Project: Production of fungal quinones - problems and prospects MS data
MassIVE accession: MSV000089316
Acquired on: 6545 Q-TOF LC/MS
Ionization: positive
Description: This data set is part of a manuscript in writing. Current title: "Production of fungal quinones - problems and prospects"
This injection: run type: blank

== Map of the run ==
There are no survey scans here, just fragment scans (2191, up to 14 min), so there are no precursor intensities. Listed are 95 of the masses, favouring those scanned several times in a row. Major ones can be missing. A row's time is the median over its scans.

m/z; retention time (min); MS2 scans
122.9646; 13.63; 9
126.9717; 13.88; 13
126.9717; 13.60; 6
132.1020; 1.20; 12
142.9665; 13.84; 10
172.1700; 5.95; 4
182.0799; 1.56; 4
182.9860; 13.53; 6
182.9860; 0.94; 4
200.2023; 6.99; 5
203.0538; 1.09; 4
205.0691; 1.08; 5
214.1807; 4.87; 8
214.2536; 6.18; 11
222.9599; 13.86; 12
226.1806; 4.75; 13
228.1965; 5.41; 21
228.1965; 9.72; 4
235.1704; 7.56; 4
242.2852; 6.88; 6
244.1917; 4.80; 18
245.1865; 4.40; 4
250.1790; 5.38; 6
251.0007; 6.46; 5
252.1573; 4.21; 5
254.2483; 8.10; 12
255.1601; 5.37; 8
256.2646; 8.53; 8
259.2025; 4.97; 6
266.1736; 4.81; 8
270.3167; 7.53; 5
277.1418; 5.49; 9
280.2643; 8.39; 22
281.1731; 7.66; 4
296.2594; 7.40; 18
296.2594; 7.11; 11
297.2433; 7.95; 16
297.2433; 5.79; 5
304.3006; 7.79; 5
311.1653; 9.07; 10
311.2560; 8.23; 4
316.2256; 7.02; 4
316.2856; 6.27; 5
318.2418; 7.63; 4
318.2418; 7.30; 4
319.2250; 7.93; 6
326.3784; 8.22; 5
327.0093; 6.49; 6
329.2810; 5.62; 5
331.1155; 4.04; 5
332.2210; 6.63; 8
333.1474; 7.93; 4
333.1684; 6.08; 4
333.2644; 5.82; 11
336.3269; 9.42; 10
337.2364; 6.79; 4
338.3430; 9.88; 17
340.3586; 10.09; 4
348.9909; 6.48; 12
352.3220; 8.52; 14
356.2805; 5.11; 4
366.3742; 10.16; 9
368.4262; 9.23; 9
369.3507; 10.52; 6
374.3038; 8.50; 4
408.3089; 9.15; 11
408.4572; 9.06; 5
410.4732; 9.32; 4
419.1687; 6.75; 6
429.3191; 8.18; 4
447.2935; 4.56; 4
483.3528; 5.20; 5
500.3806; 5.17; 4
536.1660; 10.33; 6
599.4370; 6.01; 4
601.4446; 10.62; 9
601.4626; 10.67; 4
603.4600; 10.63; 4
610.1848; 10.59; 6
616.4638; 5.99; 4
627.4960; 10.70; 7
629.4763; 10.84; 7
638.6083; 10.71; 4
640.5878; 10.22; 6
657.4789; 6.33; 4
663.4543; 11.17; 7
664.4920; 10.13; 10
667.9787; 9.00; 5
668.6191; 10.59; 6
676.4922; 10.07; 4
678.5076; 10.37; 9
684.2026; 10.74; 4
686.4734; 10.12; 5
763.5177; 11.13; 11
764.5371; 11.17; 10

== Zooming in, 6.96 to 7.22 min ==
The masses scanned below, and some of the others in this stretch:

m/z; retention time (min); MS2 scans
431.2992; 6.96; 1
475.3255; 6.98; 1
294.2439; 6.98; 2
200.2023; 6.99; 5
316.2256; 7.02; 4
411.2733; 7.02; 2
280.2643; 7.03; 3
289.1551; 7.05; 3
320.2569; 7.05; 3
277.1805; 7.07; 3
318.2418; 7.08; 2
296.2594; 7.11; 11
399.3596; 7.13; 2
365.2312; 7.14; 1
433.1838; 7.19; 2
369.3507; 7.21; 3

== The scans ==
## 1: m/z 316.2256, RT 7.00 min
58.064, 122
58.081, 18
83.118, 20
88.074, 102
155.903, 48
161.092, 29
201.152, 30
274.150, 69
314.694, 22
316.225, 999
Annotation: Composition C18H31NNaO2+; not identified further. Another ion of the same compound would help confirm this.

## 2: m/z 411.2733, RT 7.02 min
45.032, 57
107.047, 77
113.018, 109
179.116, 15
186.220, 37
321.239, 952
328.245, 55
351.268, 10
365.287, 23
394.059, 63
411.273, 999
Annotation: Ion formula probably C21H40NaO6+.
Assigned peaks:
m/z 321.239 C18H34NaO3+ (loss of C3H6O3)
m/z 411.273 C21H40NaO6+ (precursor)

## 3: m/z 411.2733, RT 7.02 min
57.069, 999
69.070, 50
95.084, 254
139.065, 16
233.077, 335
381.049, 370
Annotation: Ion formula probably C21H40NaO6+. This scan alone may not settle the call.
Assigned peaks:
m/z 57.069 C4H9+
m/z 69.070 C5H9+

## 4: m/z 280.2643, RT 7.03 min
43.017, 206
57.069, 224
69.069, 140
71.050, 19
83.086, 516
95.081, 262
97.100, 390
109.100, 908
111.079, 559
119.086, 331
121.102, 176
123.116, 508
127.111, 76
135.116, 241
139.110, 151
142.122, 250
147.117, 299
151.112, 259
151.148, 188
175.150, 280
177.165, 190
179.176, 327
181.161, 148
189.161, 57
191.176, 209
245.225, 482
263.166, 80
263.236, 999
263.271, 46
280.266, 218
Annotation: Tentatively the lipid FA 18:2 amide (C18H33NO, [M+H]+).
Assigned peaks:
m/z 57.069 C4H9+
m/z 69.069 C5H9+
m/z 83.086 C6H11+ (loss of C12H23NO)
m/z 109.100 C8H13+ (loss of C10H21NO)
m/z 111.079 C7H11O+ (loss of C11H23N)
m/z 119.086 C9H11+
m/z 121.102 C9H13+ (loss of C9H21NO)
m/z 123.116 C9H15+ (loss of C9H19NO)
m/z 127.111 C8H15O+ (loss of C10H19N)
m/z 135.116 C10H15+ (loss of C8H19NO)
m/z 142.122 C8H16NO+ (loss of C10H18)
m/z 147.117 C11H15+
m/z 151.112 C10H15O+ (loss of C8H19N)
m/z 151.148 C11H19+ (loss of C7H15NO)
m/z 245.225 C18H29+ (loss of H2O + NH3)
m/z 263.236 C18H31O+ (loss of NH3)
m/z 280.266 C18H34NO+ (precursor)

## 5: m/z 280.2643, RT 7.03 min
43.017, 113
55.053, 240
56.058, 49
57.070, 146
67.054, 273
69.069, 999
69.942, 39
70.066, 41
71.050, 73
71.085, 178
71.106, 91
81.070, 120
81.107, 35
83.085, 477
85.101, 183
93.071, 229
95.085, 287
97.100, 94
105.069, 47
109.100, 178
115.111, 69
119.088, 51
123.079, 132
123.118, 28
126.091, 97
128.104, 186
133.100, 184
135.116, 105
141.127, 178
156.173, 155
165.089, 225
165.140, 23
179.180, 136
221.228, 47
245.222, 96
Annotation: Composition C18H34NO+; not identified further.
Assigned peaks:
m/z 43.017 C2H3O+
m/z 55.053 C4H7+
m/z 57.070 C4H9+
m/z 67.054 C5H7+
m/z 69.069 C5H9+
m/z 71.085 C5H11+
m/z 81.070 C6H9+ (loss of C12H25NO)
m/z 83.085 C6H11+ (loss of C12H23NO)
m/z 85.101 C6H13+ (loss of C12H21NO)
m/z 95.085 C7H11+ (loss of C11H23NO)
m/z 97.100 C7H13+ (loss of C11H21NO)
m/z 105.069 C8H9+
m/z 109.100 C8H13+ (loss of C10H21NO)
m/z 115.111 C7H15O+ (loss of C11H19N)
m/z 123.079 C8H11O+ (loss of C10H23N)
m/z 126.091 C7H12NO+ (loss of C11H22)
m/z 135.116 C10H15+ (loss of C8H19NO)
m/z 141.127 C9H17O+ (loss of C9H17N)
m/z 156.173 C10H22N+ (loss of C8H12O)

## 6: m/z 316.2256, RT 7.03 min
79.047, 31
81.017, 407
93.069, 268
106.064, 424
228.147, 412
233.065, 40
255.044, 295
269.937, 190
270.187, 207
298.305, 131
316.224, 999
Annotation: Composition C18H31NNaO2+; not identified further. Another ion of the same compound would help confirm this.

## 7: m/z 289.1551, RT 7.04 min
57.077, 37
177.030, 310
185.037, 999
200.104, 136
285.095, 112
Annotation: Ion formula probably C12H27NaO4P+. This scan alone may not settle the call. Much of the strong signal is not assigned to this ion.

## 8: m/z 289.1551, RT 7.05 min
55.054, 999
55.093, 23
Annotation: Tentatively Triisobutyl phosphate, CC(C)COP(=O)(OCC(C)C)OCC(C)C (C12H27O4P, [M+Na]+). This scan alone may not settle the call.
Possible structures for C12H27O4P [M+Na]+ (probability):
63% Triisobutyl phosphate, CC(C)COP(=O)(OCC(C)C)OCC(C)C
37% something else
Assigned peaks:
m/z 55.054 C4H7+

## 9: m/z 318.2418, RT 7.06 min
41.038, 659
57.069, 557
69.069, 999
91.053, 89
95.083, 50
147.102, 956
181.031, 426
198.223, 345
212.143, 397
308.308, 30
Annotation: Composition C18H33NNaO2+; not identified further. Another ion of the same compound would help confirm this.
Assigned peaks:
m/z 41.038 C3H5+
m/z 57.069 C4H9+
m/z 69.069 C5H9+

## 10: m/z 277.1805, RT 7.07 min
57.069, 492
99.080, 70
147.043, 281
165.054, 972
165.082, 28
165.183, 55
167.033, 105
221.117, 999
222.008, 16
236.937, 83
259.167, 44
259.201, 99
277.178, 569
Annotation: Composition C17H25O3+; not identified further. Class: Cinnamic acids and derivatives.
Assigned peaks:
m/z 57.069 C4H9+
m/z 99.080 C6H11O+ (loss of C11H14O2)
m/z 147.043 C9H7O2+ (loss of C8H18O)
m/z 165.054 C9H9O3+ (loss of C8H16)
m/z 221.117 C13H17O3+ (loss of C4H8)
m/z 259.167 C17H23O2+ (loss of H2O)
m/z 277.178 C17H25O3+ (precursor)

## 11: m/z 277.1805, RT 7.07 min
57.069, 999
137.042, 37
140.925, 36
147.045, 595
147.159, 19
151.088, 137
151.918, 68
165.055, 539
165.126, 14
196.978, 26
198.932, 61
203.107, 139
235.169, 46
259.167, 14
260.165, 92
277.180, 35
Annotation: Tentatively 3,5-Di-tert-butyl-4-hydroxycinnamic acid, (E)-, CC(C)(C)c1cc(C=CC(=O)O)cc(C(C)(C)C)c1O (C17H24O3, [M+H]+). Class: Cinnamic acids and derivatives. This scan alone may not settle the call.
Possible structures for C17H24O3 [M+H]+ (probability):
66% 3,5-Di-tert-butyl-4-hydroxycinnamic acid, (E)-, CC(C)(C)c1cc(C=CC(=O)O)cc(C(C)(C)C)c1O
4% 6,8-ditert-butyl-2-hydroxy-2,3-dihydrochromen-4-one, CC(C)(C)c1cc2c(c(C(C)(C)C)c1)OC(O)CC2=O
30% something else
Assigned peaks:
m/z 57.069 C4H9+
m/z 165.055 C9H9O3+ (loss of C8H16)
m/z 235.169 C15H23O2+ (loss of C2H2O)
m/z 277.180 C17H25O3+ (precursor)

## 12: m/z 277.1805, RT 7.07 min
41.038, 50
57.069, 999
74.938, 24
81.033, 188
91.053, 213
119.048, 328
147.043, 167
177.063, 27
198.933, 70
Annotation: Tentatively 3,5-Di-tert-butyl-4-hydroxycinnamic acid, (E)-, CC(C)(C)c1cc(C=CC(=O)O)cc(C(C)(C)C)c1O (C17H24O3, [M+H]+). Class: Cinnamic acids and derivatives.
Possible structures for C17H24O3 [M+H]+ (probability):
67% 3,5-Di-tert-butyl-4-hydroxycinnamic acid, (E)-, CC(C)(C)c1cc(C=CC(=O)O)cc(C(C)(C)C)c1O
4% 3-(2,3-ditert-butyl-4-hydroxyphenyl)prop-2-enoic acid, CC(C)(C)c1c(O)ccc(C=CC(=O)O)c1C(C)(C)C
29% something else
Assigned peaks:
m/z 41.038 C3H5+
m/z 57.069 C4H9+
m/z 81.033 C5H5O+ (loss of C12H20O2)
m/z 91.053 C7H7+ (loss of C10H18O3)
m/z 119.048 C8H7O+ (loss of C9H18O2)
m/z 147.043 C9H7O2+ (loss of C8H18O)

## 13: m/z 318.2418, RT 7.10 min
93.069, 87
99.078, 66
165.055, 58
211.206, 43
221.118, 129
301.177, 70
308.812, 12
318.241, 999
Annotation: Ion formula probably C18H33NNaO2+. Another ion of the same compound would help confirm this.

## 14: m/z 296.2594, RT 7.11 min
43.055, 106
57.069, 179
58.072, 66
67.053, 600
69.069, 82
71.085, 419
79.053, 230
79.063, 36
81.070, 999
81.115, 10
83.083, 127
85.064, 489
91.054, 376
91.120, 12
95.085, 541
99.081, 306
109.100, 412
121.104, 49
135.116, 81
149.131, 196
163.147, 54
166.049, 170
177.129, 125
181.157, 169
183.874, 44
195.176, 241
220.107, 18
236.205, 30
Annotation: Ion formula probably C18H34NO2+.
Assigned peaks:
m/z 43.055 C3H7+
m/z 57.069 C4H9+
m/z 67.053 C5H7+
m/z 69.069 C5H9+
m/z 71.085 C5H11+
m/z 79.053 C6H7+
m/z 81.070 C6H9+
m/z 85.064 C5H9O+
m/z 91.054 C7H7+
m/z 95.085 C7H11+
m/z 99.081 C6H11O+ (loss of C12H23NO)
m/z 135.116 C10H15+ (loss of C8H19NO2)
m/z 149.131 C11H17+ (loss of C7H17NO2)
m/z 163.147 C12H19+ (loss of C6H15NO2)

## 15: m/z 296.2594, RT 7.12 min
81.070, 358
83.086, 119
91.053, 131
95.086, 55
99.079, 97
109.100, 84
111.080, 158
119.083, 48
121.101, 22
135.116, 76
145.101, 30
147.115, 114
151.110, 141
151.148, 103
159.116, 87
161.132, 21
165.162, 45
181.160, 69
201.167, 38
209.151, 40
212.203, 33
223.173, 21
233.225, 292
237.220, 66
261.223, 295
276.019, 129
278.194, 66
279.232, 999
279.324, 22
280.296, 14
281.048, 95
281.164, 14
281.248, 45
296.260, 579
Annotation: Formula candidates: C18H34NO2+ 0.90. Under C18H34NO2+: peaks explained: 279.232 C18H31O2+, 237.220 C16H29O+, 233.225 C17H29+, 159.116 C12H15+, 151.148 C11H19+, 147.115 C11H15+, 135.116 C10H15+, 111.080 C7H11O+, 95.086 C7H11+, 83.086 C6H11+, 81.070 C6H9+.

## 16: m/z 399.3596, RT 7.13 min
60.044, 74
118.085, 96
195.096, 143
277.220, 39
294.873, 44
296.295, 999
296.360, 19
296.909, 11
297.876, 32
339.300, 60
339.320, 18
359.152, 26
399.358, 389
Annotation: [M+H]+ of C23H46N2O3; a weak lead is pendecamaine, CCCCCCCCCCCCCCCC(=O)NCCC[N+](C)(C)CC(=O)[O-] or something close to it. Class: Carboxylic acids and derivatives.
Assigned peaks:
m/z 60.044 C2H6NO+
m/z 118.085 C5H12NO2+
m/z 296.295 C19H38NO+ (loss of C4H9NO2)
m/z 339.300 C20H39N2O2+ (loss of C3H8O)
m/z 399.358 C23H47N2O3+ (precursor)

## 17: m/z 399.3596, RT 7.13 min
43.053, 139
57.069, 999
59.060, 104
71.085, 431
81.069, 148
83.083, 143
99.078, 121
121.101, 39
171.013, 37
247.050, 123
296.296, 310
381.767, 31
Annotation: Ion C23H47N2O3+, likely [M+H]+ of C23H46N2O3; structure open.
Assigned peaks:
m/z 57.069 C4H9+
m/z 59.060 C2H7N2+
m/z 71.085 C5H11+
m/z 81.069 C6H9+

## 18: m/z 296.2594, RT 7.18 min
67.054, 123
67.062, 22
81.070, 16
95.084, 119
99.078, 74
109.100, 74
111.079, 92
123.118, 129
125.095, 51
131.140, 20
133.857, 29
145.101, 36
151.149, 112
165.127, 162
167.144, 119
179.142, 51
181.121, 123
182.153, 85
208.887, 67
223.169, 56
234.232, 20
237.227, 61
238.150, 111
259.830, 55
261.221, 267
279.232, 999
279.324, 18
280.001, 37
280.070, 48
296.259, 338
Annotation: Composition C18H34NO2+; not identified further.
Assigned peaks:
m/z 67.054 C5H7+
m/z 95.084 C7H11+
m/z 109.100 C8H13+ (loss of C10H21NO2)
m/z 111.079 C7H11O+ (loss of C11H23NO)
m/z 125.095 C8H13O+ (loss of C10H21NO)
m/z 165.127 C11H17O+ (loss of C7H17NO)
m/z 179.142 C12H19O+ (loss of C6H15NO)
m/z 181.121 C11H17O2+ (loss of C7H17N)
m/z 182.153 C11H20NO+ (loss of C7H14O)
m/z 223.169 C14H23O2+ (loss of C4H11N)
m/z 261.221 C18H29O+ (loss of H2O + NH3)
m/z 279.232 C18H31O2+ (loss of NH3)
m/z 296.259 C18H34NO2+ (precursor)

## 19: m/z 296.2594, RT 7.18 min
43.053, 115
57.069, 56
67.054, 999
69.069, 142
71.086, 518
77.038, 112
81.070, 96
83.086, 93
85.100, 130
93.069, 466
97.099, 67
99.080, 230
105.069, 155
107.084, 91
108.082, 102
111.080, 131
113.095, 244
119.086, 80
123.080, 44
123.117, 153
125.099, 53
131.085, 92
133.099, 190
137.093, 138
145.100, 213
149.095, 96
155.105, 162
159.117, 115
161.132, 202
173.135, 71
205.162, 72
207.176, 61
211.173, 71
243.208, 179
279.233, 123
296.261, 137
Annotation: Composition C18H34NO2+; not identified further.
Assigned peaks:
m/z 57.069 C4H9+
m/z 67.054 C5H7+
m/z 69.069 C5H9+
m/z 71.086 C5H11+
m/z 77.038 C6H5+
m/z 81.070 C6H9+
m/z 83.086 C6H11+
m/z 93.069 C7H9+
m/z 99.080 C6H11O+ (loss of C12H23NO)
m/z 105.069 C8H9+
m/z 107.084 C8H11+ (loss of C10H23NO2)
m/z 111.080 C7H11O+ (loss of C11H23NO)
m/z 113.095 C7H13O+ (loss of C11H21NO)
m/z 119.086 C9H11+
m/z 123.080 C8H11O+ (loss of C10H23NO)
m/z 123.117 C9H15+ (loss of C9H19NO2)
m/z 131.085 C10H11+
m/z 159.117 C12H15+
m/z 161.132 C12H17+
m/z 296.261 C18H34NO2+ (precursor)

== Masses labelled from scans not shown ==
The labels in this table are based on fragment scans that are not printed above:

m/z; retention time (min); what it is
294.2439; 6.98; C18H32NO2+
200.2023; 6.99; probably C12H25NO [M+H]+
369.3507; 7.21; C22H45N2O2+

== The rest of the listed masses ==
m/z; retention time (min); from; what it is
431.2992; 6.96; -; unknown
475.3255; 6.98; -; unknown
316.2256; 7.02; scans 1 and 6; probably C18H31NNaO2+
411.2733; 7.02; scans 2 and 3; tentatively C21H40NaO6+
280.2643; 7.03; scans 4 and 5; tentatively FA 18:2 amide, C18H33NO [M+H]+
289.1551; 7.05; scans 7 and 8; tentatively Triisobutyl phosphate, C12H27O4P [M+Na]+, usually a lab contaminant
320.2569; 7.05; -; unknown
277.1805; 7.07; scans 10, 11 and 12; tentatively 3,5-Di-tert-butyl-4-hydroxycinnamic acid, (E)-, C17H24O3 [M+H]+, usually a lab contaminant
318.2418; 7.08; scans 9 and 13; probably C18H33NNaO2+
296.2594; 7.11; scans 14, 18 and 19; tentatively C18H34NO2+
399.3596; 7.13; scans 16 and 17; tentatively pendecamaine or an isomer, C23H46N2O3 [M+H]+, usually a lab contaminant
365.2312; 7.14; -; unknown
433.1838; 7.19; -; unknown